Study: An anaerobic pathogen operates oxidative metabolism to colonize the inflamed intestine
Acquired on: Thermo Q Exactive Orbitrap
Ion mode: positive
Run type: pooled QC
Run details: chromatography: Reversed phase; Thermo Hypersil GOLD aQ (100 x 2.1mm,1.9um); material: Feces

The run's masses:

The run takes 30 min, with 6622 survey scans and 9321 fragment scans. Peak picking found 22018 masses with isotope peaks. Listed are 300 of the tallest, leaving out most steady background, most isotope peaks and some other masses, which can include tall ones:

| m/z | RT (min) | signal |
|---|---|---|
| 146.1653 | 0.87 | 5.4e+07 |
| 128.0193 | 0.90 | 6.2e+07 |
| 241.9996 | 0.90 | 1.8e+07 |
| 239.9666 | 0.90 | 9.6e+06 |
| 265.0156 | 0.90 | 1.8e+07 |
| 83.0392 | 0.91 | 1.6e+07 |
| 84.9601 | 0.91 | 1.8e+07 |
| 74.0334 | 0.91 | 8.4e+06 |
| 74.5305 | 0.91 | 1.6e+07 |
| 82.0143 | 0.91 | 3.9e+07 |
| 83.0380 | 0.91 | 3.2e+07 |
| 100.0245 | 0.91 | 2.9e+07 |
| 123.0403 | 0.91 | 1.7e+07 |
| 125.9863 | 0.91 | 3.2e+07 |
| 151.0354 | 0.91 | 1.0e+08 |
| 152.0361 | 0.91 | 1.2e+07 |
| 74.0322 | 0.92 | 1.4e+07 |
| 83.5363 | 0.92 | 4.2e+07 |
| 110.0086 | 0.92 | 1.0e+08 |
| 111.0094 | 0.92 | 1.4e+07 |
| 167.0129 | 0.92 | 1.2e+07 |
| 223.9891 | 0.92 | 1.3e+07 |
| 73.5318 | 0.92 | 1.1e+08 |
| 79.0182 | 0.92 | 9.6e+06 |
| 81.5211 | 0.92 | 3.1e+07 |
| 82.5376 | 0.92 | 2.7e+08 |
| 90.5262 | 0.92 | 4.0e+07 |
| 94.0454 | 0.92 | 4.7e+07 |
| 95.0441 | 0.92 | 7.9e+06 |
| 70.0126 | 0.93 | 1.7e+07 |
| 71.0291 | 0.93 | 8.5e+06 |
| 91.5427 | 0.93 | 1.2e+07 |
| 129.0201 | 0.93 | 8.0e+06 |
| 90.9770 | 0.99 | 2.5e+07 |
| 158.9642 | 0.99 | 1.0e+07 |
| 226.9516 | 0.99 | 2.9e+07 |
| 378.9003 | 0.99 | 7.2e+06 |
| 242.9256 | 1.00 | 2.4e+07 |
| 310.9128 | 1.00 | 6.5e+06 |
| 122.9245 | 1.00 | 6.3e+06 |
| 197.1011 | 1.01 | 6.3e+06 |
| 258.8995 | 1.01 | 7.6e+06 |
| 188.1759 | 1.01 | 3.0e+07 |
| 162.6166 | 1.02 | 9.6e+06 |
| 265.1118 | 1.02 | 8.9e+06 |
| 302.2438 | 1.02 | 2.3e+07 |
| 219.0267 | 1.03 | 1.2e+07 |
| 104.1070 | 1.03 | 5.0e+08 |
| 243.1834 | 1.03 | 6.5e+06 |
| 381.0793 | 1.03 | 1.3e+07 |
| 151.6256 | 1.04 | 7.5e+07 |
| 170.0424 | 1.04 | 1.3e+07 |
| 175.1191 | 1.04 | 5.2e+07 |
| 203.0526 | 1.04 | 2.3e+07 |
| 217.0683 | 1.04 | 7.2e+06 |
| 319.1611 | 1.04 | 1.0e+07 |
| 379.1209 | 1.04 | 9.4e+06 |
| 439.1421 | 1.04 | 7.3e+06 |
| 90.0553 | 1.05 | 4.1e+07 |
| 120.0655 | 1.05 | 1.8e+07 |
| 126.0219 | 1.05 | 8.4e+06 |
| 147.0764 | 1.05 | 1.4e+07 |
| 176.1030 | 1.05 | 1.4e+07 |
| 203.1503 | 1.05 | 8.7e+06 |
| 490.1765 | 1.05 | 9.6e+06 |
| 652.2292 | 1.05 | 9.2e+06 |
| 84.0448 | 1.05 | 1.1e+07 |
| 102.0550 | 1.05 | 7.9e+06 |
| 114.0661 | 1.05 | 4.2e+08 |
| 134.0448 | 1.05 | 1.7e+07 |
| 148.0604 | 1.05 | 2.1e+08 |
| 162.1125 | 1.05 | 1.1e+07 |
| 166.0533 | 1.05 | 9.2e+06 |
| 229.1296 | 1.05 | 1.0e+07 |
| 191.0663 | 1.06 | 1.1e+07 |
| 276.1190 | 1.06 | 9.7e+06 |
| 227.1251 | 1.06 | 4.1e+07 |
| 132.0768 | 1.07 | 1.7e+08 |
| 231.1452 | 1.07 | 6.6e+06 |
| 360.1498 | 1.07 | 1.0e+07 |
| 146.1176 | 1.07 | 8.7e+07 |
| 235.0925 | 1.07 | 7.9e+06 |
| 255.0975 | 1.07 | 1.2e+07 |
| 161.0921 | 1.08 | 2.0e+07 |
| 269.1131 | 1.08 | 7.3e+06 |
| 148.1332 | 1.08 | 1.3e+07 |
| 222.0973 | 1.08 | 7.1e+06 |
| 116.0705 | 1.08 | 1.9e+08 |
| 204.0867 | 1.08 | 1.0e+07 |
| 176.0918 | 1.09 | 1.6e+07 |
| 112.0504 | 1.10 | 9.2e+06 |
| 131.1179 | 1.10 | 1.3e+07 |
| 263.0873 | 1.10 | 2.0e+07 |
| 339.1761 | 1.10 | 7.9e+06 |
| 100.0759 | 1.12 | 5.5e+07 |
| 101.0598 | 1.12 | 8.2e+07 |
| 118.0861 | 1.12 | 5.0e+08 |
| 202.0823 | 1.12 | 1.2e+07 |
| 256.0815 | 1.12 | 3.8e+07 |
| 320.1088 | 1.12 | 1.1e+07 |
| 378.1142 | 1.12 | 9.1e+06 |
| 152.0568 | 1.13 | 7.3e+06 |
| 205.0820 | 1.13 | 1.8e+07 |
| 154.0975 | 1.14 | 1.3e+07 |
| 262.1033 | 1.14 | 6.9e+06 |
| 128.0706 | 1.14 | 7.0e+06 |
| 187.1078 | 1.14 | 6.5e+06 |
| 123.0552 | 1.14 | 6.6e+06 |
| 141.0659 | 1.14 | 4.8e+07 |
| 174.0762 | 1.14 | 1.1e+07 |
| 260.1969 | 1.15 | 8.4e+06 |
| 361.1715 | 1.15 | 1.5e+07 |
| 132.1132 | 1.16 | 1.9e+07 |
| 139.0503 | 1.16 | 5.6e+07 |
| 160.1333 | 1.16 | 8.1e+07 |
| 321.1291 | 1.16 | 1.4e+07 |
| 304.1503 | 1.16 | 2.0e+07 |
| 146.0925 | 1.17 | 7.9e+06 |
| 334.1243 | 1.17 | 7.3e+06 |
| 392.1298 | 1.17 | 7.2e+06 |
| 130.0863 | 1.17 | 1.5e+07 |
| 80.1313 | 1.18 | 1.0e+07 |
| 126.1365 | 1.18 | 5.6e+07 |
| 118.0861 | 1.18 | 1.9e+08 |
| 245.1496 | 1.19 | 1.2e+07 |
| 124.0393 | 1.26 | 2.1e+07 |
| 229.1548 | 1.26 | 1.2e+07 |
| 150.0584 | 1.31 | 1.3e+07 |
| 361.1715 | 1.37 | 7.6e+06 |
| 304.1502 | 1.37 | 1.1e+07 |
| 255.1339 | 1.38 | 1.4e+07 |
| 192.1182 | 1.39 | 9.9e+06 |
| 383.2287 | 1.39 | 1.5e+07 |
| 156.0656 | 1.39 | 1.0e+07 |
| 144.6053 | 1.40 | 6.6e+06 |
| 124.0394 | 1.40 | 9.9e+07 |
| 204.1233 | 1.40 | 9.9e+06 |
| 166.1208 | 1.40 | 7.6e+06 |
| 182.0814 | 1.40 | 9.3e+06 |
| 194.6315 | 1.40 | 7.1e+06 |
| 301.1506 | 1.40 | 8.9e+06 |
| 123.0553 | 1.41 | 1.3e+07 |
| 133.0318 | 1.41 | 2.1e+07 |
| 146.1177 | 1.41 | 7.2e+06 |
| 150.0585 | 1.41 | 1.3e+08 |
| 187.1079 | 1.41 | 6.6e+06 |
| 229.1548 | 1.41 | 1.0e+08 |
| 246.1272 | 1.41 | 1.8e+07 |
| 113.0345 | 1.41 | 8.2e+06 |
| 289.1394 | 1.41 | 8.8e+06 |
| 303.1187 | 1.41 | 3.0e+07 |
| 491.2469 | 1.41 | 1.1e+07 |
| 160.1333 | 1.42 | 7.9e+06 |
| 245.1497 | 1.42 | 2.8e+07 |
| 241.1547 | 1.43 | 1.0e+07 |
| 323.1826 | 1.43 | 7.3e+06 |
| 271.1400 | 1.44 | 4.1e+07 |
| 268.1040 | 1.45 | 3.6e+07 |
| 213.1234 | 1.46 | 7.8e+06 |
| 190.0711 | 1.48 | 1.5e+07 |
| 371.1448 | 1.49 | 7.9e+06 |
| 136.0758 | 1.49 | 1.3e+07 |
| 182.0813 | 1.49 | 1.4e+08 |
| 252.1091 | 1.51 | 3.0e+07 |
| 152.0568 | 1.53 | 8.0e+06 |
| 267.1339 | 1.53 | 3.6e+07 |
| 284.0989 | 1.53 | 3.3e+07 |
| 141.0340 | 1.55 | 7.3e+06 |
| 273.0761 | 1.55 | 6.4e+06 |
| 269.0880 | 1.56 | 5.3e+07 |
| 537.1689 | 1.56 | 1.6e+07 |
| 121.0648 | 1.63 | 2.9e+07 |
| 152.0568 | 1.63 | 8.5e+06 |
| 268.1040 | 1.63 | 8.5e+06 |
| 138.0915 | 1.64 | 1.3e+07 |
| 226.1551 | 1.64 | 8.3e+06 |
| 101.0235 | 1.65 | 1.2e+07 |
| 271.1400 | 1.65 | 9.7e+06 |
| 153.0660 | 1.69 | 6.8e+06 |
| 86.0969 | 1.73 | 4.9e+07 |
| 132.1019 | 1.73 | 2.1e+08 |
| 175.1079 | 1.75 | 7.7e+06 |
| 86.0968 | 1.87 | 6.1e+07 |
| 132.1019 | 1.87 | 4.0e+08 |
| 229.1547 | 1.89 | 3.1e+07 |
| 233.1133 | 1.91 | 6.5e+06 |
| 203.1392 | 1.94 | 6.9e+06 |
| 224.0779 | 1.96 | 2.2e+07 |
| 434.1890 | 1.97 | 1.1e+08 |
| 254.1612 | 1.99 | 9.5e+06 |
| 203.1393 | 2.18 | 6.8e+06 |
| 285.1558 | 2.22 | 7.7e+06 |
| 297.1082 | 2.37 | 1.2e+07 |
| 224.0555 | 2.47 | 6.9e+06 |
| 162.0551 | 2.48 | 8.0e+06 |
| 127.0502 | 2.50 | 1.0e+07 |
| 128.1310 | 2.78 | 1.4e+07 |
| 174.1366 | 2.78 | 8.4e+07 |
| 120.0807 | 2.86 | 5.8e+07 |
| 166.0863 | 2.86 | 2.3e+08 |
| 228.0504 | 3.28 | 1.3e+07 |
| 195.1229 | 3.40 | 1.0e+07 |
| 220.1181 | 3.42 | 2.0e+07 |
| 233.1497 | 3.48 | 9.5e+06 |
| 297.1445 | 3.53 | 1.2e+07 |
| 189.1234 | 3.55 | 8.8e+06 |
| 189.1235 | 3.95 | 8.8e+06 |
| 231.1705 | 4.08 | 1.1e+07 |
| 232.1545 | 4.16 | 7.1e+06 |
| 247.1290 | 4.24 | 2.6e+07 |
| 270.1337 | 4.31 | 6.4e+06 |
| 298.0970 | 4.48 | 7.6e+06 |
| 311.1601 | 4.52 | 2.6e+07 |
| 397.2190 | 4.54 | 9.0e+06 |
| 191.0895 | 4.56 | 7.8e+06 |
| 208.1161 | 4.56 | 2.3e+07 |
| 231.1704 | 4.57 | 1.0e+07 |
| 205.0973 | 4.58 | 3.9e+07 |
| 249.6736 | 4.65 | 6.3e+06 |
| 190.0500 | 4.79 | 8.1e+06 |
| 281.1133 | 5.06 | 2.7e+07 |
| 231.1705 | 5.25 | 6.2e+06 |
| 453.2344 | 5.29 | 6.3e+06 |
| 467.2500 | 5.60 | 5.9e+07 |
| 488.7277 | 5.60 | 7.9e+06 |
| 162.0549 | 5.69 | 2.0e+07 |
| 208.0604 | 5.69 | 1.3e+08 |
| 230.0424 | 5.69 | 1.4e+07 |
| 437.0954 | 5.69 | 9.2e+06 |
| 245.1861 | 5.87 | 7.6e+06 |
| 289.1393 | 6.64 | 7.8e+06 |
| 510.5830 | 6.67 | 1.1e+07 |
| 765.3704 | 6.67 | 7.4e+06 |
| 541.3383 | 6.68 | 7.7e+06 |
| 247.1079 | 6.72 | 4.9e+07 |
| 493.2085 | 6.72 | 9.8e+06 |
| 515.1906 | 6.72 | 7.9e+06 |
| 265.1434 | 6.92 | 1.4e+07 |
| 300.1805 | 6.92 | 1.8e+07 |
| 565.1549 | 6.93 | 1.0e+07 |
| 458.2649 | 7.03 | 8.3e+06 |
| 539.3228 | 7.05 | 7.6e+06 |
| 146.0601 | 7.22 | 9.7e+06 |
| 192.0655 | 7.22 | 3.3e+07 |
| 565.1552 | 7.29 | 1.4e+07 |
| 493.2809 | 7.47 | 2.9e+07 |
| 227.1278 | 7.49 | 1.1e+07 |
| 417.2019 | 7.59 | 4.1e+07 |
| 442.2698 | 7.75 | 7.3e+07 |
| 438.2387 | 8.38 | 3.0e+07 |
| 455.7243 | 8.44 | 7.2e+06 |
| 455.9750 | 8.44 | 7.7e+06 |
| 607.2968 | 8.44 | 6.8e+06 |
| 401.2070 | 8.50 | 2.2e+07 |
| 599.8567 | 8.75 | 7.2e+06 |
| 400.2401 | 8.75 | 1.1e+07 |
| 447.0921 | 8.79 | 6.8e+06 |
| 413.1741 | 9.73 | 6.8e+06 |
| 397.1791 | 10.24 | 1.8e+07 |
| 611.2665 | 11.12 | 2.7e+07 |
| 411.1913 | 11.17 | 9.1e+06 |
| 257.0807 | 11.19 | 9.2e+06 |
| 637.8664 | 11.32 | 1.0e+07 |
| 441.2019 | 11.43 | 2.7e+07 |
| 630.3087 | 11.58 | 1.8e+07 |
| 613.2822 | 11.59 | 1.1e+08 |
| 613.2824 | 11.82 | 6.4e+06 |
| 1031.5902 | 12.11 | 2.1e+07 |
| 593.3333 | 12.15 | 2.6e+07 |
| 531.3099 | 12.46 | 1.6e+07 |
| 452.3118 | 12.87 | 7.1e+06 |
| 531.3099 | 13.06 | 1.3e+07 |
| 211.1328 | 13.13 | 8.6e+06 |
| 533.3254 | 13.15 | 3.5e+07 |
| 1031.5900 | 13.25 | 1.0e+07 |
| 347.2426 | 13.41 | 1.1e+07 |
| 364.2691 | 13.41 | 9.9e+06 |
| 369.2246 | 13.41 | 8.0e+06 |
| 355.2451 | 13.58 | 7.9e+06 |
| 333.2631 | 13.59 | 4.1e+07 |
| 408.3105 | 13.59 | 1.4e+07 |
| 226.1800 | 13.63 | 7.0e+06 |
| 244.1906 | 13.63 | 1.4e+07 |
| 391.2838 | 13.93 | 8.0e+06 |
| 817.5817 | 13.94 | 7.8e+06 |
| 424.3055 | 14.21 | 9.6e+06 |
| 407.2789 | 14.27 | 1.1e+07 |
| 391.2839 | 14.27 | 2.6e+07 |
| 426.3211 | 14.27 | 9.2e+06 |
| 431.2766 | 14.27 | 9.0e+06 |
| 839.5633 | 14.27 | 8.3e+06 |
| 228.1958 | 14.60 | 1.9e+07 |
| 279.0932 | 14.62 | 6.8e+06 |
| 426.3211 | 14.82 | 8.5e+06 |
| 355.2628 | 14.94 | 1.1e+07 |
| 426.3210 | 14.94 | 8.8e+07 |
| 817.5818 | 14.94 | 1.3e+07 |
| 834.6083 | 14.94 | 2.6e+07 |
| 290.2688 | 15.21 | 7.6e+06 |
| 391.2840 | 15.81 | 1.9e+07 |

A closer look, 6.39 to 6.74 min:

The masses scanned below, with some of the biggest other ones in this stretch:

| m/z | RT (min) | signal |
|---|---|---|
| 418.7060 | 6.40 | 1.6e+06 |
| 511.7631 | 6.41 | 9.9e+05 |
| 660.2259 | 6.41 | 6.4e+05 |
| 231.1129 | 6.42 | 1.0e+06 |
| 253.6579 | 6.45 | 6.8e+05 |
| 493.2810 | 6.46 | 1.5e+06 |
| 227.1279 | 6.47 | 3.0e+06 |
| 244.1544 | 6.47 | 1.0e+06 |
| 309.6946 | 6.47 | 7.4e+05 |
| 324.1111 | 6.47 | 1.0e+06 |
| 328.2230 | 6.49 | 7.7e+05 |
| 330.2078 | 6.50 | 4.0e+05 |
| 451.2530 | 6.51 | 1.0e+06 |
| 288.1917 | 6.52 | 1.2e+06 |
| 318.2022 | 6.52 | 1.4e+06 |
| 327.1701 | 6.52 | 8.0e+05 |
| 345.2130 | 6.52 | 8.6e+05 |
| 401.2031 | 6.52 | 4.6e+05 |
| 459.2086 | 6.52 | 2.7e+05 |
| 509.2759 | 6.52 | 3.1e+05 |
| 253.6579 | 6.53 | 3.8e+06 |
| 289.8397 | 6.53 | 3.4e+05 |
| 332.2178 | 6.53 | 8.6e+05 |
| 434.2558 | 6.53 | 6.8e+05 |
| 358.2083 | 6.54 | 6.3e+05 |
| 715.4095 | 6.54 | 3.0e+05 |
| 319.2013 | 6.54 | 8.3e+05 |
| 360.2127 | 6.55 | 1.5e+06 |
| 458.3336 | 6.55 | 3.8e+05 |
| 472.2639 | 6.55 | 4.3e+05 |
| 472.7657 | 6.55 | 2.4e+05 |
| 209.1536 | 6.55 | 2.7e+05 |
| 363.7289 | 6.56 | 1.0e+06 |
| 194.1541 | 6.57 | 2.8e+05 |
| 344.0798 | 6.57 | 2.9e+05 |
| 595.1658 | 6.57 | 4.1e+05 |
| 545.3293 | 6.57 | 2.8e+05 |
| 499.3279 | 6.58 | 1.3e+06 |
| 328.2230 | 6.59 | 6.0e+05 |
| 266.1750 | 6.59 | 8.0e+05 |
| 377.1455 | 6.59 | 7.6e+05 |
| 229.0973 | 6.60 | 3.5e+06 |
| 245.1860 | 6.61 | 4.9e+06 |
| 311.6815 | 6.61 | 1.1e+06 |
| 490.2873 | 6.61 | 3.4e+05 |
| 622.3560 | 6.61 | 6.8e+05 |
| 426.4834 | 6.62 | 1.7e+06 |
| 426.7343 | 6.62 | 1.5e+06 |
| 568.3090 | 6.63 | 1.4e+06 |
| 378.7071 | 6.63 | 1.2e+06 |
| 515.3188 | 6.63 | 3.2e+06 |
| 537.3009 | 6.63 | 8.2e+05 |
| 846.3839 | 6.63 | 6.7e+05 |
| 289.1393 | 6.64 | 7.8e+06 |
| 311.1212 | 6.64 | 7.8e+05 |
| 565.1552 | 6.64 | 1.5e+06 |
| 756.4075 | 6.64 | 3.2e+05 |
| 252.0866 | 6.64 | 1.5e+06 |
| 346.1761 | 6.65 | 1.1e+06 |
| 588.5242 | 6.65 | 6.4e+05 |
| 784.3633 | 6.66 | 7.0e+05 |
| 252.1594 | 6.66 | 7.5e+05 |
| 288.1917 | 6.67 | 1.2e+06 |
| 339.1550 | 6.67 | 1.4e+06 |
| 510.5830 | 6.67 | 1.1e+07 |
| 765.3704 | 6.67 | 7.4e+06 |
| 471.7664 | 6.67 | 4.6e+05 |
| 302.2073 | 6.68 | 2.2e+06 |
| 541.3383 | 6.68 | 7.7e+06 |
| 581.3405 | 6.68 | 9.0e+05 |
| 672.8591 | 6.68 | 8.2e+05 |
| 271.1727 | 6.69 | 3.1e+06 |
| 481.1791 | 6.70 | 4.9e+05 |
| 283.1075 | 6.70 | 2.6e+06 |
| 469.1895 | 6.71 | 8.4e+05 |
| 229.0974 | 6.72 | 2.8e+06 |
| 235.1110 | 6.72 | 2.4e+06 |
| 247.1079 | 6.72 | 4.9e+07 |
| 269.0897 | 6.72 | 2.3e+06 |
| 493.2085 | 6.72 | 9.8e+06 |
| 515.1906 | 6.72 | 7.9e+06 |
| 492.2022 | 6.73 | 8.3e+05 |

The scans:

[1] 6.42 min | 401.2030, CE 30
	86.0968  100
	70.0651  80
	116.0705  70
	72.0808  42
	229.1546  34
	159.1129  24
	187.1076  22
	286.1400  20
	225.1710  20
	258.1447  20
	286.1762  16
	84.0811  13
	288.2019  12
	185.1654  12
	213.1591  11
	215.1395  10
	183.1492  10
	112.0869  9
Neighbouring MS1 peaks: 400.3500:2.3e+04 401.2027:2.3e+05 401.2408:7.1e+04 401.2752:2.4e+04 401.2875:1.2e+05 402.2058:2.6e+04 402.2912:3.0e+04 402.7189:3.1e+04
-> C17H29N4O7+; most likely C17H28N4O7 as [M+H]+. No structure assigned.
Peaks: 286.1762: C13H24N3O4+ loss of C4H5NO3; 286.1400: C12H20N3O5+ loss of C5H9NO2; 258.1447: C11H20N3O4+ loss of C6H9NO3; 229.1546: C11H21N2O3+ loss of C6H8N2O4; 225.1710: C11H21N4O+ loss of C6H8O6; 215.1395: C10H19N2O3+ loss of C7H10N2O4; 213.1591: C11H21N2O2+ loss of C6H8N2O5; 187.1076: C8H15N2O3+; 185.1654: C10H21N2O+; 183.1492: C10H19N2O+; 159.1129: C7H15N2O2+; 116.0705: C5H10NO2+; 112.0869: C5H10N3+; 86.0968: C5H12N+; 84.0811: C5H10N+; 72.0808: C4H10N+; 70.0651: C4H8N+

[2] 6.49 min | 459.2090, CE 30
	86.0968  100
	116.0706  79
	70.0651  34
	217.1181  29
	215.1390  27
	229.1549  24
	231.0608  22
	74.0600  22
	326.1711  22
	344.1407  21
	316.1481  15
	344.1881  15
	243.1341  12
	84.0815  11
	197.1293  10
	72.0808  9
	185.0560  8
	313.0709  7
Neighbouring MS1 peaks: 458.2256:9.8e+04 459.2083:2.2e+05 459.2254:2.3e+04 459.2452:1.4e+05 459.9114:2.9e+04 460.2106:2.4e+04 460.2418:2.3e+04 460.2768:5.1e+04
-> C19H31N4O9+; most likely C19H30N4O9 as [M+H]+. No structure assigned. Class: Polypeptides.
Structure candidates for C19H30N4O9 [M+H]+, most likely first: CC(C)CC(NC(=O)C(CC(=O)O)NC(=O)C(N)CC(=O)O)C(=O)N1CCCC1C(=O)O (in silico) (0.05); CCC(C)C(NC(=O)C(CC(=O)O)NC(=O)C(N)CC(=O)O)C(=O)N1CCCC1C(=O)O (in silico) (0.05); other (0.90)
Peaks: 326.1711: C15H24N3O5+ loss of C4H7NO4; 243.1341: C11H19N2O4+; 231.0608: C8H11N2O6+; 229.1549: C11H21N2O3+; 217.1181: C9H17N2O4+; 215.1390: C10H19N2O3+; 197.1293: C10H17N2O2+; 185.0560: C7H9N2O4+; 116.0706: C5H10NO2+; 86.0968: C5H12N+; 84.0815: C5H10N+; 74.0600: C3H8NO+; 72.0808: C4H10N+; 70.0651: C4H8N+

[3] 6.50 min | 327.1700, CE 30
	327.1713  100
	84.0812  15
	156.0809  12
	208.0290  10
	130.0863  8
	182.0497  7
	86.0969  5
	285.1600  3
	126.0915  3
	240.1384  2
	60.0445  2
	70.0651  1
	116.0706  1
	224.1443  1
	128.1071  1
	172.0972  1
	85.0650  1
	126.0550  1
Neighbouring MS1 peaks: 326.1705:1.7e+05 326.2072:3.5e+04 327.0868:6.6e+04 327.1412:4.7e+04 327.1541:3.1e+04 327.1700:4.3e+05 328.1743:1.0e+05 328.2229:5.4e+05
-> Best ion formula, uncertain: C19H23N2O3+.
Peaks: 327.1713: precursor; 285.1600: C17H21N2O2+ loss of C2H2O; 240.1384: C16H18NO+ loss of C3H5NO2; 224.1443: C16H18N+ loss of C3H5NO3; 172.0972: C8H14NO3+ loss of C11H9N; 156.0809: C11H10N+ loss of C8H13NO3; 130.0863: C6H12NO2+ loss of C13H11NO; 128.1071: C7H14NO+ loss of C12H9NO2; 126.0915: C7H12NO+; 126.0550: C6H8NO2+; 116.0706: C5H10NO2+; 86.0969: C5H12N+; 85.0650: C5H9O+; 84.0812: C5H10N+; 70.0651: C4H8N+; 60.0445: C2H6NO+

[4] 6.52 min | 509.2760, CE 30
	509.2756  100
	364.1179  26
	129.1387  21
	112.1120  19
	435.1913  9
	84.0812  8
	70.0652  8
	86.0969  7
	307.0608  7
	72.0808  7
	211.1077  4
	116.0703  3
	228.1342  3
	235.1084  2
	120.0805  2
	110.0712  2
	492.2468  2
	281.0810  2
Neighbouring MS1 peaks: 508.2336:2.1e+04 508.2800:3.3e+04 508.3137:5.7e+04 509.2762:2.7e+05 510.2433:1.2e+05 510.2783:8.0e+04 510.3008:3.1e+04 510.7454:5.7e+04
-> C28H37N4O5+; most likely C28H36N4O5 as [M+H]+. No structure assigned. A better scan would help confirm this.
Peaks: 509.2756: precursor; 435.1913: C25H27N2O5+ loss of C3H10N2; 364.1179: C21H18NO5+ loss of C7H19N3; 307.0608: C18H11O5+; 281.0810: C17H13O4+; 235.1084: C12H15N2O3+; 228.1342: C10H18N3O3+; 211.1077: C10H15N2O3+; 129.1387: C7H17N2+; 120.0805: C8H10N+; 116.0703: C5H10NO2+; 112.1120: C7H14N+; 110.0712: C5H8N3+; 86.0969: C5H12N+; 84.0812: C5H10N+; 72.0808: C4H10N+; 70.0652: C4H8N+

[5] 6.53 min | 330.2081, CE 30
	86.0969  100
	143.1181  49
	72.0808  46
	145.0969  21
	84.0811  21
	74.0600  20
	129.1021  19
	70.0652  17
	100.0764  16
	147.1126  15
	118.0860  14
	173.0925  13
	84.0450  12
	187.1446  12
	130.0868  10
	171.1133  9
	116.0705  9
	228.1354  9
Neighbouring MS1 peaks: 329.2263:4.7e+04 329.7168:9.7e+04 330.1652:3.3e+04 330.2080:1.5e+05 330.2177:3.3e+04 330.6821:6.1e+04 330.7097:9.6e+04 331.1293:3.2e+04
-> Fragments with one fitting formula: 130.0868 C6H12NO2+, 129.1021 C6H13N2O+, 118.0860 C5H12NO2+, 116.0705 C5H10NO2+, 86.0969 C5H12N+, 84.0811 C5H10N+, 74.0600 C3H8NO+, 72.0808 C4H10N+, 70.0652 C4H8N+. Often a marker: 86.0969 (leucine or isoleucine immonium), 84.0811 (lysine or pipecolate immonium), 70.0652 (proline immonium); isomers are possible. No formula scored well. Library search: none. The spectrum may be mixed.

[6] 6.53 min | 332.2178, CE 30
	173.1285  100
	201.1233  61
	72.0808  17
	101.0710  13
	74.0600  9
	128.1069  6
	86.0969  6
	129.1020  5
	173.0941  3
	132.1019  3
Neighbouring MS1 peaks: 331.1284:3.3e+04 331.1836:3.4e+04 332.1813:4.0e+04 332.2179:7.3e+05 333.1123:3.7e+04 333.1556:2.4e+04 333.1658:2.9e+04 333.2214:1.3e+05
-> C15H30N3O5+; most likely C15H29N3O5 as [M+H]+. No structure assigned.
Structure candidates for C15H29N3O5 [M+H]+, most likely first: Thr-Val-Leu, CC(C)CC(NC(=O)C(NC(=O)C(N)C(C)O)C(C)C)C(=O)O (0.20); Thr-Val-Ile, CCC(C)C(NC(=O)C(NC(=O)C(N)C(C)O)C(C)C)C(=O)O (0.14); other (0.66)
Peaks: 201.1233: C9H17N2O3+ loss of C6H13NO2; 173.1285: C8H17N2O2+ loss of C7H13NO3; 129.1020: C6H13N2O+; 128.1069: C7H14NO+; 101.0710: C4H9N2O+; 86.0969: C5H12N+; 74.0600: C3H8NO+; 72.0808: C4H10N+

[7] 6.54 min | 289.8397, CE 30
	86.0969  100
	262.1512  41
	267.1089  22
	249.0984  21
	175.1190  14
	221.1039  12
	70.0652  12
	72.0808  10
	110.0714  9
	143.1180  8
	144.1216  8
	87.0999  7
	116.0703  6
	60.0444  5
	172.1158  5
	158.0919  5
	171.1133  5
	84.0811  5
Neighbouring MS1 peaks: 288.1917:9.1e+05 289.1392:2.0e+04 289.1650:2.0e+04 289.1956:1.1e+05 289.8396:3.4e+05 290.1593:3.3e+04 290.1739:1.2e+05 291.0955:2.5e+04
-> Fragments with one fitting formula: 86.0969 C5H12N+, 72.0808 C4H10N+, 70.0652 C4H8N+, 60.0444 C2H6NO+. Often a marker: 86.0969 (leucine or isoleucine immonium); isomers are possible. No formula scored well. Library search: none.

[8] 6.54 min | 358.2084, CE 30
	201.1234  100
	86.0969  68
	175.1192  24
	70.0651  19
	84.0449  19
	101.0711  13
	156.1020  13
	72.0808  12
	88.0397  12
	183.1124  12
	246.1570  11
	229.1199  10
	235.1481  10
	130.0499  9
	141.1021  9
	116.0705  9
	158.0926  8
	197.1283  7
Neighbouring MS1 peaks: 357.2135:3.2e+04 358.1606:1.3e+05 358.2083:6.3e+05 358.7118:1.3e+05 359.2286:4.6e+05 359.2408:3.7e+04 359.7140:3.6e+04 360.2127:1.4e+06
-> Best ion formula, uncertain: C15H28N5O5+. This spectrum alone may not be enough to confirm it.
Peaks: 246.1570: C9H20N5O3+ loss of C6H8O2; 201.1234: C9H17N2O3+ loss of C6H11N3O2; 197.1283: C10H17N2O2+ loss of C5H11N3O3; 183.1124: C9H15N2O2+ loss of C6H13N3O3; 175.1192: C6H15N4O2+ loss of C9H13NO3; 158.0926: C6H12N3O2+; 156.1020: C8H14NO2+; 141.1021: C7H13N2O+; 130.0499: C5H8NO3+; 116.0705: C5H10NO2+; 101.0711: C4H9N2O+; 88.0397: C3H6NO2+; 86.0969: C5H12N+; 84.0449: C4H6NO+; 72.0808: C4H10N+; 70.0651: C4H8N+

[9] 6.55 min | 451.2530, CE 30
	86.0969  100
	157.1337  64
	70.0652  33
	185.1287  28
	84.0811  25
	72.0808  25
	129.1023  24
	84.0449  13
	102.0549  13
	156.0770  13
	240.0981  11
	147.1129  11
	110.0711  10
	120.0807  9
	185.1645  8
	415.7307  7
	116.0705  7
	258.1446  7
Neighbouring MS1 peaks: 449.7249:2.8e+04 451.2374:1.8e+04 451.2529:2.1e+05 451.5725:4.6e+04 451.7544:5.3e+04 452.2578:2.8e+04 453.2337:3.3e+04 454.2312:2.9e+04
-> Fragments with one fitting formula: 157.1337 C8H17N2O+, 156.0770 C6H10N3O2+, 147.1129 C6H15N2O2+, 129.1023 C6H13N2O+, 120.0807 C8H10N+, 116.0705 C5H10NO2+, 110.0711 C5H8N3+, 102.0549 C4H8NO2+, 86.0969 C5H12N+, 84.0811 C5H10N+, 84.0449 C4H6NO+, 72.0808 C4H10N+, 70.0652 C4H8N+. Often a marker: 86.0969 (leucine or isoleucine immonium), 84.0811 (lysine or pipecolate immonium), 70.0652 (proline immonium); isomers are possible. Ranked ion formulas (unconfirmed): C20H36N4NaO6+, score 0.09. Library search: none.

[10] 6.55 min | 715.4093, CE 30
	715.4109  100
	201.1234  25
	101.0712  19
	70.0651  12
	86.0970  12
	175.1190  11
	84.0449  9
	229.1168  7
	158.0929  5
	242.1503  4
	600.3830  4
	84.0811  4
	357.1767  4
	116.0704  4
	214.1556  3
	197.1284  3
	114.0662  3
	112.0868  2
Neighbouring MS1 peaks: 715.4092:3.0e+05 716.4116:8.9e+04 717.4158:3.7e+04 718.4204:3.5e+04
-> C30H55N10O10+; most likely C30H54N10O10 as [M+H]+. No structure assigned. Class: Polypeptides.
Peaks: 715.4109: precursor; 600.3830: C26H50N9O7+ loss of C4H5NO3; 242.1503: C11H20N3O3+; 229.1168: C8H15N5O3+•; 214.1556: C10H20N3O2+; 201.1234: C9H17N2O3+; 197.1284: C10H17N2O2+; 175.1190: C6H15N4O2+; 158.0929: C6H12N3O2+; 116.0704: C5H10NO2+; 114.0662: C4H8N3O+; 112.0868: C5H10N3+; 101.0712: C4H9N2O+; 86.0970: C5H12N+; 84.0811: C5H10N+; 84.0449: C4H6NO+; 70.0651: C4H8N+

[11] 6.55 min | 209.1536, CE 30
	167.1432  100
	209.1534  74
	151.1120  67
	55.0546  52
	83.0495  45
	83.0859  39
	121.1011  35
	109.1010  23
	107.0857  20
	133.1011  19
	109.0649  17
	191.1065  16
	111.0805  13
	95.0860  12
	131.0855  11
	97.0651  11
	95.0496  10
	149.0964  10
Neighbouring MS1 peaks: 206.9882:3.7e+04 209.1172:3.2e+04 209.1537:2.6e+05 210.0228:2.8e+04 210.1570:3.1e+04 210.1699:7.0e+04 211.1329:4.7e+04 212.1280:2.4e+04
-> Composition C13H21O2+; not identified further.
Peaks: 209.1534: precursor; 167.1432: C11H19O+ loss of C2H2O; 151.1120: C10H15O+ loss of C3H6O; 149.0964: C10H13O+ loss of C3H8O; 133.1011: C10H13+ loss of C3H8O2; 131.0855: C10H11+; 121.1011: C9H13+ loss of C4H8O2; 111.0805: C7H11O+ loss of C6H10O; 109.1010: C8H13+ loss of C5H8O2; 109.0649: C7H9O+ loss of C6H12O; 107.0857: C8H11+ loss of C5H10O2; 97.0651: C6H9O+ loss of C7H12O; 95.0860: C7H11+ loss of C6H10O2; 95.0496: C6H7O+ loss of C7H14O; 83.0859: C6H11+ loss of C7H10O2; 83.0495: C5H7O+ loss of C8H14O; 55.0546: C4H7+ loss of C9H14O2

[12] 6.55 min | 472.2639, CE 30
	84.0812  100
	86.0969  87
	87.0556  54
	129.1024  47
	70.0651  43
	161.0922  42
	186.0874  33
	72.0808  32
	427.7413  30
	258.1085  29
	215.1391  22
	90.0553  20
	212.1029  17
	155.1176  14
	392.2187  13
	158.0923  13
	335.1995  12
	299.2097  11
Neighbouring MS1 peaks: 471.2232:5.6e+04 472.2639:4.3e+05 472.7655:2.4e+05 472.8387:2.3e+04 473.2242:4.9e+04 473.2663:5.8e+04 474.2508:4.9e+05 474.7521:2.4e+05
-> Fragments with one fitting formula: 161.0922 C6H13N2O3+, 158.0923 C6H12N3O2+, 155.1176 C8H15N2O+, 129.1024 C6H13N2O+, 90.0553 C3H8NO2+, 87.0556 C3H7N2O+, 86.0969 C5H12N+, 84.0812 C5H10N+, 72.0808 C4H10N+, 70.0651 C4H8N+. Often a marker: 86.0969 (leucine or isoleucine immonium), 84.0812 (lysine or pipecolate immonium), 70.0651 (proline immonium); isomers are possible. No formula scored well. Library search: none.

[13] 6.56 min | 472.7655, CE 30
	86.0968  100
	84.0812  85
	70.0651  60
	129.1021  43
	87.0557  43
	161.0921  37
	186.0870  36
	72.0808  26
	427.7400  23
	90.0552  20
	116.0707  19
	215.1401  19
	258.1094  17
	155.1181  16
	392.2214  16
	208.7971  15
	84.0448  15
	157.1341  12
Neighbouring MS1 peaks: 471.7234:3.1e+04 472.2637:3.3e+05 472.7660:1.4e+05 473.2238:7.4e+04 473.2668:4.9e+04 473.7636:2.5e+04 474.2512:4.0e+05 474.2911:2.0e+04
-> Fragments with one fitting formula: 161.0921 C6H13N2O3+, 157.1341 C8H17N2O+, 155.1181 C8H15N2O+, 129.1021 C6H13N2O+, 116.0707 C5H10NO2+, 90.0552 C3H8NO2+, 87.0557 C3H7N2O+, 86.0968 C5H12N+, 84.0812 C5H10N+, 84.0448 C4H6NO+, 72.0808 C4H10N+, 70.0651 C4H8N+. Often a marker: 86.0968 (leucine or isoleucine immonium), 84.0812 (lysine or pipecolate immonium), 70.0651 (proline immonium); isomers are possible. No formula scored well. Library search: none. The spectrum may be mixed.

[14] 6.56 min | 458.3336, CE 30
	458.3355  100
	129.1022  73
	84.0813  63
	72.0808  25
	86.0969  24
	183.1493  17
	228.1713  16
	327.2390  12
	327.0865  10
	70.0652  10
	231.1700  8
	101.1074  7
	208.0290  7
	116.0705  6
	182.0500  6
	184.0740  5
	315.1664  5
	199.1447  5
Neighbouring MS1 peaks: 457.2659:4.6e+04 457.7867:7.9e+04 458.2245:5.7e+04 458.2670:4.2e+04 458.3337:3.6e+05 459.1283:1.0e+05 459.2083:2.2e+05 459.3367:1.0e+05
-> C22H44N5O5+; most likely C22H43N5O5 as [M+H]+. No structure assigned.
Peaks: 458.3355: precursor; 327.2390: C16H31N4O3+ loss of C6H13NO2; 315.1664: C13H23N4O5+ loss of C9H21N; 231.1700: C11H23N2O3+; 228.1713: C11H22N3O2+; 199.1447: C10H19N2O2+; 183.1493: C10H19N2O+; 129.1022: C6H13N2O+; 116.0705: C5H10NO2+; 101.1074: C5H13N2+; 86.0969: C5H12N+; 84.0813: C5H10N+; 72.0808: C4H10N+; 70.0652: C4H8N+

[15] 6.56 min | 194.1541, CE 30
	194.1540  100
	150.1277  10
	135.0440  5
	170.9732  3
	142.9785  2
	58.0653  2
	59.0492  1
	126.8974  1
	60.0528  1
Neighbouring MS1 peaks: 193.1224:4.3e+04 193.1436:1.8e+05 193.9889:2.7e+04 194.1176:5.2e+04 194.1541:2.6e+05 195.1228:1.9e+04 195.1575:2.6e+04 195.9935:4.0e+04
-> Best ion formula, uncertain: C12H20NO+.
Peaks: 194.1540: precursor; 150.1277: C10H16N+ loss of C2H4O; 59.0492: C3H7O+ loss of C9H13N; 58.0653: C3H8N+ loss of C9H12O

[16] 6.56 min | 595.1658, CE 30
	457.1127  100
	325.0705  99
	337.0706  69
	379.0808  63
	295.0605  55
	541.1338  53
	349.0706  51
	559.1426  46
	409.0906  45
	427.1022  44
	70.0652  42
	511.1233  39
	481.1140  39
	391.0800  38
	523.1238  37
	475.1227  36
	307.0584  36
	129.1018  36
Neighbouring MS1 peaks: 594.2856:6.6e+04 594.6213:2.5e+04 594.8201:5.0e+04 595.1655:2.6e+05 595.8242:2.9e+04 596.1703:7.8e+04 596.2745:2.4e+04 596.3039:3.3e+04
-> C21H24FN10O10+ fits the precursor's mass; [M+H]+ of C21H23FN10O10. Structure not assigned.
Peaks: 559.1426: C21H21N9O10+•; 541.1338: C21H18FN10O7+ loss of 3 H2O; 481.1140: C19H14FN10O5+; 379.0808: C14H12FN6O6+; 129.1018: C6H13N2O+; 70.0652: C4H8N+

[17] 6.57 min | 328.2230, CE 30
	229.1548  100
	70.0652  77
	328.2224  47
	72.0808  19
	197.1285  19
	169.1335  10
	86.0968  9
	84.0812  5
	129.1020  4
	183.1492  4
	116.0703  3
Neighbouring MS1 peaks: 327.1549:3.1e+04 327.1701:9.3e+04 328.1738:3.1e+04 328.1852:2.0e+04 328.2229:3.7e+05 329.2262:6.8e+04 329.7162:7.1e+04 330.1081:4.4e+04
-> [M+H]+ of C16H29N3O4; a weak lead is Diprotin B, CC(C)CC(NC(=O)C1CCCN1C(=O)C(N)C(C)C)C(=O)O or something close to it. Class: Carboxylic acids and derivatives.
Structure candidates for C16H29N3O4 [M+H]+, most likely first: Diprotin B, CC(C)CC(NC(=O)C1CCCN1C(=O)C(N)C(C)C)C(=O)O (0.30); CCC(C)C(NC(=O)C1CCCN1C(=O)C(N)C(C)C)C(=O)O (0.11); other (0.59)
Peaks: 328.2224: precursor; 229.1548: C11H21N2O3+ loss of C5H9NO; 197.1285: C10H17N2O2+ loss of C6H13NO2; 169.1335: C9H17N2O+ loss of C7H13NO3; 129.1020: C6H13N2O+ loss of C10H17NO3; 86.0968: C5H12N+; 84.0812: C5H10N+; 72.0808: C4H10N+; 70.0652: C4H8N+

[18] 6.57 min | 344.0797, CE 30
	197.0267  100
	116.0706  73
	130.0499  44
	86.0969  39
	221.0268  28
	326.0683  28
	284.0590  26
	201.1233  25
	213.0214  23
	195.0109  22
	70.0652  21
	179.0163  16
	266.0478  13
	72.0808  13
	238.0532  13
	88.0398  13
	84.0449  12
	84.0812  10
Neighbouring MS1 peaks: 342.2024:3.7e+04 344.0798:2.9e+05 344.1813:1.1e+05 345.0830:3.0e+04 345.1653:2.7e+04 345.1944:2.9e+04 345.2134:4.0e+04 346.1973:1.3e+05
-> C14H18NO7S+; most likely C14H17NO7S as [M+H]+. No structure assigned. Class: Carboxylic acids and derivatives.
Peaks: 284.0590: C12H14NO5S+ loss of C2H4O2; 266.0478: C12H12NO4S+ loss of C2H6O3; 238.0532: C11H12NO3S+ loss of C3H6O4; 221.0268: C11H9O3S+ loss of C3H9NO4; 213.0214: C9H9O4S+ loss of C5H9NO3; 197.0267: C9H9O3S+ loss of C5H9NO4; 195.0109: C9H7O3S+ loss of C5H11NO4; 179.0163: C9H7O2S+ loss of C5H11NO5; 130.0499: C5H8NO3+; 116.0706: C5H10NO2+; 88.0398: C3H6NO2+; 86.0969: C5H12N+; 84.0812: C5H10N+; 84.0449: C4H6NO+; 72.0808: C4H10N+; 70.0652: C4H8N+

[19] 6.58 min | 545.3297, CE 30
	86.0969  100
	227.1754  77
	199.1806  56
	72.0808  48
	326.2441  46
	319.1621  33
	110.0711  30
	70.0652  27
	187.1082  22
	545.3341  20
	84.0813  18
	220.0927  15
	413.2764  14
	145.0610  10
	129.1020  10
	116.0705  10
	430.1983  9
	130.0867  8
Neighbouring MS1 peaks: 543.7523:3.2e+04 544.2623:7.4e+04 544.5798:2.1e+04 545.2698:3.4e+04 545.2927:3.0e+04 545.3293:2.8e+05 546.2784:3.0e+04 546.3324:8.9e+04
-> Best ion formula, uncertain: C24H45N6O8+.
Peaks: 545.3341: precursor; 413.2764: C20H37N4O5+ loss of C4H8N2O3; 326.2441: C17H32N3O3+; 319.1621: C12H23N4O6+; 227.1754: C12H23N2O2+; 220.0927: C7H14N3O5+; 199.1806: C11H23N2O+; 187.1082: C8H15N2O3+; 145.0610: C5H9N2O3+; 130.0867: C6H12NO2+; 129.1020: C6H13N2O+; 116.0705: C5H10NO2+; 110.0711: C5H8N3+; 86.0969: C5H12N+; 84.0813: C5H10N+; 72.0808: C4H10N+; 70.0652: C4H8N+

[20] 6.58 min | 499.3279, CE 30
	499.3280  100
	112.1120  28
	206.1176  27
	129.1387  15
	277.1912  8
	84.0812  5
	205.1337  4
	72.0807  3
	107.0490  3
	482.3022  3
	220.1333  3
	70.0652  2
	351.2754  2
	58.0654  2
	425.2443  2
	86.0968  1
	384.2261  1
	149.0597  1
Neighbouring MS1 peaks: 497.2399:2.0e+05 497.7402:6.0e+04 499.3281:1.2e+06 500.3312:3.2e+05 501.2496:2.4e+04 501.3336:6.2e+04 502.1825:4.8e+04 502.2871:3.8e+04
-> [M+H]+ of C28H42N4O4; a weak lead is O=C(CCc1ccccc1O)NCCCNCCCCNCCCNC(=O)CCc1ccccc1O or something close to it. Class: Phenols.
Structure candidates for C28H42N4O4 [M+H]+, most likely first: O=C(CCc1ccccc1O)NCCCNCCCCNCCCNC(=O)CCc1ccccc1O (0.17); NCCCNCCCCN(CCCNC(=O)CCc1ccc(O)cc1)C(=O)CCc1ccc(O)cc1 (in silico) (0.07); O=C(CCc1ccc(O)cc1)NCCCNCCCCNCCCNC(=O)CCc1ccc(O)cc1 (0.04); other (0.72)
Peaks: 499.3280: precursor; 482.3022: C28H40N3O4+ loss of NH3; 425.2443: C25H33N2O4+ loss of C3H10N2; 351.2754: C19H35N4O2+ loss of C9H8O2; 277.1912: C16H25N2O2+; 220.1333: C13H18NO2+; 206.1176: C12H16NO2+; 205.1337: C12H17N2O+; 129.1387: C7H17N2+; 112.1120: C7H14N+; 107.0490: C7H7O+; 86.0968: C5H12N+; 84.0812: C5H10N+; 72.0807: C4H10N+; 70.0652: C4H8N+; 58.0654: C3H8N+

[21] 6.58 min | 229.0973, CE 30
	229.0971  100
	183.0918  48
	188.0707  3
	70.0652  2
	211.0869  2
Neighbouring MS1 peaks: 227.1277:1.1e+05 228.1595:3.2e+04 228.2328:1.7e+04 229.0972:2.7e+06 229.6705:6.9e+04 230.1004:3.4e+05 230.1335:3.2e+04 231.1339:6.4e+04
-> Best ion formula, uncertain: C13H13N2O2+.
Structure candidates for C13H12N2O2 [M+H]+, most likely first: CC1=NC(C(=O)O)Cc2c1[nH]c1ccccc21 (0.32); other (0.68)
Peaks: 229.0971: precursor; 188.0707: C11H10NO2+ loss of C2H3N; 183.0918: C12H11N2+ loss of CH2O2; 70.0652: C4H8N+ loss of C9H5NO2

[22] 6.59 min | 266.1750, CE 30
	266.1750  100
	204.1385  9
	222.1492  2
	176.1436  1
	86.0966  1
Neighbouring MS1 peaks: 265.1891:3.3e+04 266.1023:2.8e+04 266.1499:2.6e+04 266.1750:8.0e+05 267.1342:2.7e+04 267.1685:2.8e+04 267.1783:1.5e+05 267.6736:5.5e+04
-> Best ion formula, uncertain: C15H24NO3+.
Peaks: 266.1750: precursor; 222.1492: C13H20NO2+ loss of C2H4O; 204.1385: C13H18NO+ loss of C2H6O2; 176.1436: C12H18N+ loss of C3H6O3; 86.0966: C5H12N+ loss of C10H12O3

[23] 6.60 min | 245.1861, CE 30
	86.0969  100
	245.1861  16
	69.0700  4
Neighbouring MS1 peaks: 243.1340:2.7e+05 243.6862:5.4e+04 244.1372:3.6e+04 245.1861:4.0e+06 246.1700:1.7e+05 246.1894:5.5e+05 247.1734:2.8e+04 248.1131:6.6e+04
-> C12H25N2O3+; most likely C12H24N2O3 as [M+H]+. No structure assigned. Class: Carboxylic acids and derivatives.
Structure candidates for C12H24N2O3 [M+H]+, most likely first: Isoleucylisoleucine, CCC(C)C(N)C(=O)NC(C(=O)O)C(C)CC (0.06); Leucylleucine, CC(C)CC(N)C(=O)NC(CC(C)C)C(=O)O (0.05); H-Leu-Ile-OH, CCC(C)C(NC(=O)C(N)CC(C)C)C(=O)O (0.05); H-Ile-Leu-OH, CCC(C)C(N)C(=O)NC(CC(C)C)C(=O)O (0.04); other (0.80)
Peaks: 245.1861: precursor; 86.0969: C5H12N+ loss of C7H13NO3; 69.0700: C5H9+ loss of C7H16N2O3

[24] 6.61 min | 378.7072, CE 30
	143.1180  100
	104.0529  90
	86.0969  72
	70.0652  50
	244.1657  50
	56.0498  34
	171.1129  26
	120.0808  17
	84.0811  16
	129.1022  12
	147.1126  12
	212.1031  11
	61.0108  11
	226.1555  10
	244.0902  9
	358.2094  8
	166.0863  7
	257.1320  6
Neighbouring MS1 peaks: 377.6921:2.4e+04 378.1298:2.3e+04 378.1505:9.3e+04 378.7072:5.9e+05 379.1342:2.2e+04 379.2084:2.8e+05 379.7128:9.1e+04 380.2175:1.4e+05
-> Fragments with one fitting formula: 171.1129 C8H15N2O2+, 147.1126 C6H15N2O2+, 143.1180 C7H15N2O+, 129.1022 C6H13N2O+, 120.0808 C8H10N+, 86.0969 C5H12N+, 84.0811 C5H10N+, 70.0652 C4H8N+, 56.0498 C3H6N+. Often a marker: 120.0808 (phenylalanine immonium), 86.0969 (leucine or isoleucine immonium), 84.0811 (lysine or pipecolate immonium); isomers are possible. No formula scored well. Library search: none.

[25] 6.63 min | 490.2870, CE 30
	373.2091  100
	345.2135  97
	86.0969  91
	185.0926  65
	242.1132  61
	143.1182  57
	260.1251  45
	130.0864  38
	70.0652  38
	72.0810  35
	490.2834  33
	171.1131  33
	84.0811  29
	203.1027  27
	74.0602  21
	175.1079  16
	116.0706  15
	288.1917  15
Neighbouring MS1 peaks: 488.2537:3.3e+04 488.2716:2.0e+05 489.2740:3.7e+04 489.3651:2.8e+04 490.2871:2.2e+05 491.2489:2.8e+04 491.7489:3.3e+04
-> C21H40N5O8+; most likely C21H39N5O8 as [M+H]+. No structure assigned.
Peaks: 490.2834: precursor; 373.2091: C16H29N4O6+ loss of C5H11NO2; 345.2135: C15H29N4O5+ loss of C6H11NO3; 288.1917: C13H26N3O4+; 260.1251: C10H18N3O5+; 242.1132: C10H16N3O4+; 203.1027: C8H15N2O4+; 185.0926: C8H13N2O3+; 175.1079: C7H15N2O3+; 171.1131: C8H15N2O2+; 143.1182: C7H15N2O+; 130.0864: C6H12NO2+; 116.0706: C5H10NO2+; 86.0969: C5H12N+; 84.0811: C5H10N+; 74.0602: C3H8NO+; 72.0810: C4H10N+; 70.0652: C4H8N+

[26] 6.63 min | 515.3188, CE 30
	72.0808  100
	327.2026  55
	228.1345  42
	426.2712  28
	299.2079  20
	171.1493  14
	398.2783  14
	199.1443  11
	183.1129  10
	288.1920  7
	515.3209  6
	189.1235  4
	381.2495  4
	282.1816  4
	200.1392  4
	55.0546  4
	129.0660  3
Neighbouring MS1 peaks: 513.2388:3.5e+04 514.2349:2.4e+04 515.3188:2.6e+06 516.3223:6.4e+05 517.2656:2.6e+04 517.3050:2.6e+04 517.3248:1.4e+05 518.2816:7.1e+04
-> C23H43N6O7+; most likely C23H42N6O7 as [M+H]+. No structure assigned. Class: Carboxylic acids and derivatives.
Structure candidates for C23H42N6O7 [M+H]+, most likely first: CC(NC(=O)C(NC(=O)C(C)NC(=O)CNC(=O)C(NC(=O)C(N)C(C)C)C(C)C)C(C)C)C(=O)O (in silico) (0.13); other (0.87)
Peaks: 515.3209: precursor; 426.2712: C20H36N5O5+ loss of C3H7NO2; 381.2495: C19H33N4O4+ loss of C4H10N2O3; 327.2026: C15H27N4O4+ loss of C8H16N2O3; 299.2079: C14H27N4O3+; 288.1920: C13H26N3O4+; 228.1345: C10H18N3O3+; 199.1443: C10H19N2O2+; 189.1235: C8H17N2O3+; 183.1129: C9H15N2O2+; 171.1493: C9H19N2O+; 72.0808: C4H10N+

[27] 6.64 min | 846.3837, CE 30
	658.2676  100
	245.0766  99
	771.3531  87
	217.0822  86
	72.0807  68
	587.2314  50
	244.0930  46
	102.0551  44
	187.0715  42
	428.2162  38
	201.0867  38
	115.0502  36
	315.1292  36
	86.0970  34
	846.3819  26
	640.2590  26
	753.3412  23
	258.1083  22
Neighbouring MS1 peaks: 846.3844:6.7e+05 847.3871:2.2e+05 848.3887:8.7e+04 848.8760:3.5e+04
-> Mass differences fit C2H5NO2 to 771.3531. Fragments with one fitting formula: 115.0502 C4H7N2O2+, 102.0551 C4H8NO2+, 86.0970 C5H12N+, 72.0807 C4H10N+. Often a marker: 86.0970 (leucine or isoleucine immonium); isomers are possible. No formula scored well. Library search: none.

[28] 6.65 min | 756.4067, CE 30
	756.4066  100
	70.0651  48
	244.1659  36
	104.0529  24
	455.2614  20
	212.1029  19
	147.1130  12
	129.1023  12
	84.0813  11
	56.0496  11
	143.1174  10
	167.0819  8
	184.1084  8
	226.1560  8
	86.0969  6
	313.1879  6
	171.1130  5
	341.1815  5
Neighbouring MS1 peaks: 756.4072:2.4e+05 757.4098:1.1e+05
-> Best ion formula, uncertain: C33H58N9O9S+.
Peaks: 756.4066: precursor; 244.1659: C11H22N3O3+; 171.1130: C8H15N2O2+; 147.1130: C6H15N2O2+; 143.1174: C7H15N2O+; 129.1023: C6H13N2O+; 104.0529: C4H10NS+; 86.0969: C5H12N+; 84.0813: C5H10N+; 70.0651: C4H8N+; 56.0496: C3H6N+

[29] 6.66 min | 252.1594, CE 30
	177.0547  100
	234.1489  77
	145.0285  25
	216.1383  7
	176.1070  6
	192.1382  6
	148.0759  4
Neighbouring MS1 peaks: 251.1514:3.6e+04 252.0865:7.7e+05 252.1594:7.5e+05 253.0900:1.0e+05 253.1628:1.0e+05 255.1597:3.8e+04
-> Composition C14H22NO3+; not identified further. This ion alone may not settle the call. Some main peaks are unassigned, so the spectrum may be mixed. The spectrum may be mixed.

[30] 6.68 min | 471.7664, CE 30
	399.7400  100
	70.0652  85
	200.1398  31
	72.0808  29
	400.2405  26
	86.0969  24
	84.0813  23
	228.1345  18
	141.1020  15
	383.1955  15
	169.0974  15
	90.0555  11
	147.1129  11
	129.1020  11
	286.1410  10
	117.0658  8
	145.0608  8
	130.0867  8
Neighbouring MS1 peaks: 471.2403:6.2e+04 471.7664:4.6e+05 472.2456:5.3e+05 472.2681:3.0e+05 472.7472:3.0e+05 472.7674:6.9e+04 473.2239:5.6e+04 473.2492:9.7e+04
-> Fragments with one fitting formula: 169.0974 C8H13N2O2+, 147.1129 C6H15N2O2+, 145.0608 C5H9N2O3+, 141.1020 C7H13N2O+, 130.0867 C6H12NO2+, 129.1020 C6H13N2O+, 117.0658 C4H9N2O2+, 90.0555 C3H8NO2+, 86.0969 C5H12N+, 84.0813 C5H10N+, 72.0808 C4H10N+, 70.0652 C4H8N+. Often a marker: 86.0969 (leucine or isoleucine immonium), 84.0813 (lysine or pipecolate immonium), 70.0652 (proline immonium); isomers are possible. No formula scored well. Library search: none. The spectrum may be mixed.

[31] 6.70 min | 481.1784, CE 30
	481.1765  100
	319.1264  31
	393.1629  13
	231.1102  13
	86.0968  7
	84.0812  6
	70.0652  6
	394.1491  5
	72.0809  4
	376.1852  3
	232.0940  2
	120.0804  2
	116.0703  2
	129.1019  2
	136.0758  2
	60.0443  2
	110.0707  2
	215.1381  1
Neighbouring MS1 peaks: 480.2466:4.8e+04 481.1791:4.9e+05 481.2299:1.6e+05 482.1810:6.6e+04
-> Mass differences fit C6H10O5 to 319.1264. Fragments with one fitting formula: 136.0758 C8H10NO+, 129.1019 C6H13N2O+, 120.0804 C8H10N+, 116.0703 C5H10NO2+, 86.0968 C5H12N+, 84.0812 C5H10N+, 72.0809 C4H10N+, 70.0652 C4H8N+, 60.0443 C2H6NO+. Often a marker: 86.0968 (leucine or isoleucine immonium), 84.0812 (lysine or pipecolate immonium), 70.0652 (proline immonium); isomers are possible. Ranked ion formulas (unconfirmed): C14H31N6NaO9P+, score 0.12. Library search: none.

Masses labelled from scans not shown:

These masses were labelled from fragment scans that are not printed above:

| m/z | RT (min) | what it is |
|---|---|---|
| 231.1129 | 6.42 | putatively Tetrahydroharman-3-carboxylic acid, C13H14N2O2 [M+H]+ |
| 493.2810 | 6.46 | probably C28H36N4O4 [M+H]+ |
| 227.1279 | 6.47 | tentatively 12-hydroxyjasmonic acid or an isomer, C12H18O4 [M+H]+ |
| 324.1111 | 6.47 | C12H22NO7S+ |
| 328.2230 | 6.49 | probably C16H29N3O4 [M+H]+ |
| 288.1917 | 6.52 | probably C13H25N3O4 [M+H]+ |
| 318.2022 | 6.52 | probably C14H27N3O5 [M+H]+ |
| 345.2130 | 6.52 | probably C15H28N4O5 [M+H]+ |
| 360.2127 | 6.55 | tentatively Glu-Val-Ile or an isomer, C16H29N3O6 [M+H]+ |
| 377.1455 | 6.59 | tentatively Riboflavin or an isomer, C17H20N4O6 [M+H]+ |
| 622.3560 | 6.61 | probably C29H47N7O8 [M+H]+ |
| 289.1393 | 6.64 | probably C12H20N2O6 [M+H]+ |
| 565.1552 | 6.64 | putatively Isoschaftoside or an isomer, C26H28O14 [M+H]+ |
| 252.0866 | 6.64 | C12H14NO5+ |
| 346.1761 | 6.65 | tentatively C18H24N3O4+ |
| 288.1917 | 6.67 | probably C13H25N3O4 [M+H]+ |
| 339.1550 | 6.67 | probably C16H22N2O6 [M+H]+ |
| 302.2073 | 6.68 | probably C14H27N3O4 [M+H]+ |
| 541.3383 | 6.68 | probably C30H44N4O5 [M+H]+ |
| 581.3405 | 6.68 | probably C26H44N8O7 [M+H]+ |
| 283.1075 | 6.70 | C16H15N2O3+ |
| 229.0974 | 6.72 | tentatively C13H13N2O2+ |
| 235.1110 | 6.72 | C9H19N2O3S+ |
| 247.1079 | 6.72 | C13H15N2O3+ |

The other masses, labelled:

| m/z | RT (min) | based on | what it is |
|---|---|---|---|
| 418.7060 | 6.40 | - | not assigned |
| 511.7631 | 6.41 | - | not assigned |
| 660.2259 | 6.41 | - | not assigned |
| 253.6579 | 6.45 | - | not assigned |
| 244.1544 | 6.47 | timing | probably [M+NH4]+ of the molecule that gives 227.1279 (tentatively 12-hydroxyjasmonic acid or an isomer) |
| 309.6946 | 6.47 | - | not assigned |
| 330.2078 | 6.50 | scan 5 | not assigned |
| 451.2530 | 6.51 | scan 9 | not assigned |
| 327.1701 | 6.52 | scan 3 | tentatively C19H23N2O3+ |
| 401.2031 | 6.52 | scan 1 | probably C17H28N4O7 [M+H]+ |
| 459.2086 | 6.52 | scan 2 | probably C19H30N4O9 [M+H]+ |
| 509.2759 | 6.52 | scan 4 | probably C28H36N4O5 [M+H]+ |
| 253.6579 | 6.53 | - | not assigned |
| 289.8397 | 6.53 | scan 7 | not assigned |
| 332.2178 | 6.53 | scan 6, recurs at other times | probably C15H29N3O5 [M+H]+ (perhaps background, or a peak's tail) |
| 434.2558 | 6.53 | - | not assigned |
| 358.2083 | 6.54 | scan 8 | tentatively C15H28N5O5+ |
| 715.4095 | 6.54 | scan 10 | probably C30H54N10O10 [M+H]+ |
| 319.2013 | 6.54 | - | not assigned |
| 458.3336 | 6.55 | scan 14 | probably C22H43N5O5 [M+H]+ |
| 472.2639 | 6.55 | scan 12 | not assigned |
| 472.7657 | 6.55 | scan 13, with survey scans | probably an isotope peak of 472.2639 |
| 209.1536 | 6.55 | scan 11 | C13H21O2+ |
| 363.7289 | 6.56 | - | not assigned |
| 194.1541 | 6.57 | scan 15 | tentatively C12H20NO+ |
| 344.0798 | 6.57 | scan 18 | probably C14H17NO7S [M+H]+ |
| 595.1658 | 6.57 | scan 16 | probably C21H23FN10O10 [M+H]+ |
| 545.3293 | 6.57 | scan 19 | tentatively C24H45N6O8+ |
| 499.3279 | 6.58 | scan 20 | tentatively O=C(CCc1ccccc1O)NCCCNCCCCNCCCNC(=O)CCc1ccccc1O or an isomer, C28H42N4O4 [M+H]+ |
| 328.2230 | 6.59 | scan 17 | tentatively Diprotin B or an isomer, C16H29N3O4 [M+H]+ |
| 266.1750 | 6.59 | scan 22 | tentatively C15H24NO3+ |
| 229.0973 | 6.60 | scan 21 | tentatively C13H13N2O2+ |
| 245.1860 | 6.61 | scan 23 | probably C12H24N2O3 [M+H]+ |
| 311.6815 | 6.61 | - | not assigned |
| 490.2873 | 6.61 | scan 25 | probably C21H39N5O8 [M+H]+ |
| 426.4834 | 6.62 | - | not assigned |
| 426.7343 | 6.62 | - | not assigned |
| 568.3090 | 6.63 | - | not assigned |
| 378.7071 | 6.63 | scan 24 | not assigned |
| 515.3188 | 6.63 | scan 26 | probably C23H42N6O7 [M+H]+ |
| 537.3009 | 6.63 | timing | probably [M+Na]+ of the molecule that gives 515.3188 (C23H42N6O7) |
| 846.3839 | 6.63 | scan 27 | not assigned |
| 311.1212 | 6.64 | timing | probably [M+Na]+ of the molecule that gives 289.1393 (C12H20N2O6) |
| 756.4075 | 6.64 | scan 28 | tentatively C33H58N9O9S+ |
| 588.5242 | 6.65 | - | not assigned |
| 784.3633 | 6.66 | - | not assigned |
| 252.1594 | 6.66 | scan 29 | probably C14H22NO3+ (the spectrum may be mixed) |
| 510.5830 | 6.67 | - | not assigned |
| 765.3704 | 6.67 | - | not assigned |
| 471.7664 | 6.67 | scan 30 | not assigned |
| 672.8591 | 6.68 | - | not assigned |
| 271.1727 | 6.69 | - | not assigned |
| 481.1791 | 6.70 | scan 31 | not assigned |
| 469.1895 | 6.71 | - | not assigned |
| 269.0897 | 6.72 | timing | probably [M+Na]+ of the molecule that gives 247.1079 (C13H14N2O3) |
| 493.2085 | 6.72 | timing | probably [2M+H]+ of the molecule that gives 247.1079 (C13H14N2O3) |
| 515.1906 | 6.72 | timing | probably [2M+Na]+ of the molecule that gives 247.1079 (C13H14N2O3) |
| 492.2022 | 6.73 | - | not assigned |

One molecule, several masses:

- At 6.47 min, 2 masses probably come from one molecule, tentatively 12-hydroxyjasmonic acid or an isomer (C12H18O4): 227.1279 [M+H]+ and 244.1544 [M+NH4]+.
- At 6.63 min, 2 masses probably come from one molecule, C23H42N6O7: 515.3188 [M+H]+ and 537.3009 [M+Na]+.
- At 6.64 min, 2 masses probably come from one molecule, C12H20N2O6: 289.1393 [M+H]+ and 311.1212 [M+Na]+.
- At 6.72 min, 4 masses probably come from one molecule, C13H14N2O3: 247.1079 [M+H]+, 269.0897 [M+Na]+, 493.2085 [2M+H]+ and 515.1906 [2M+Na]+.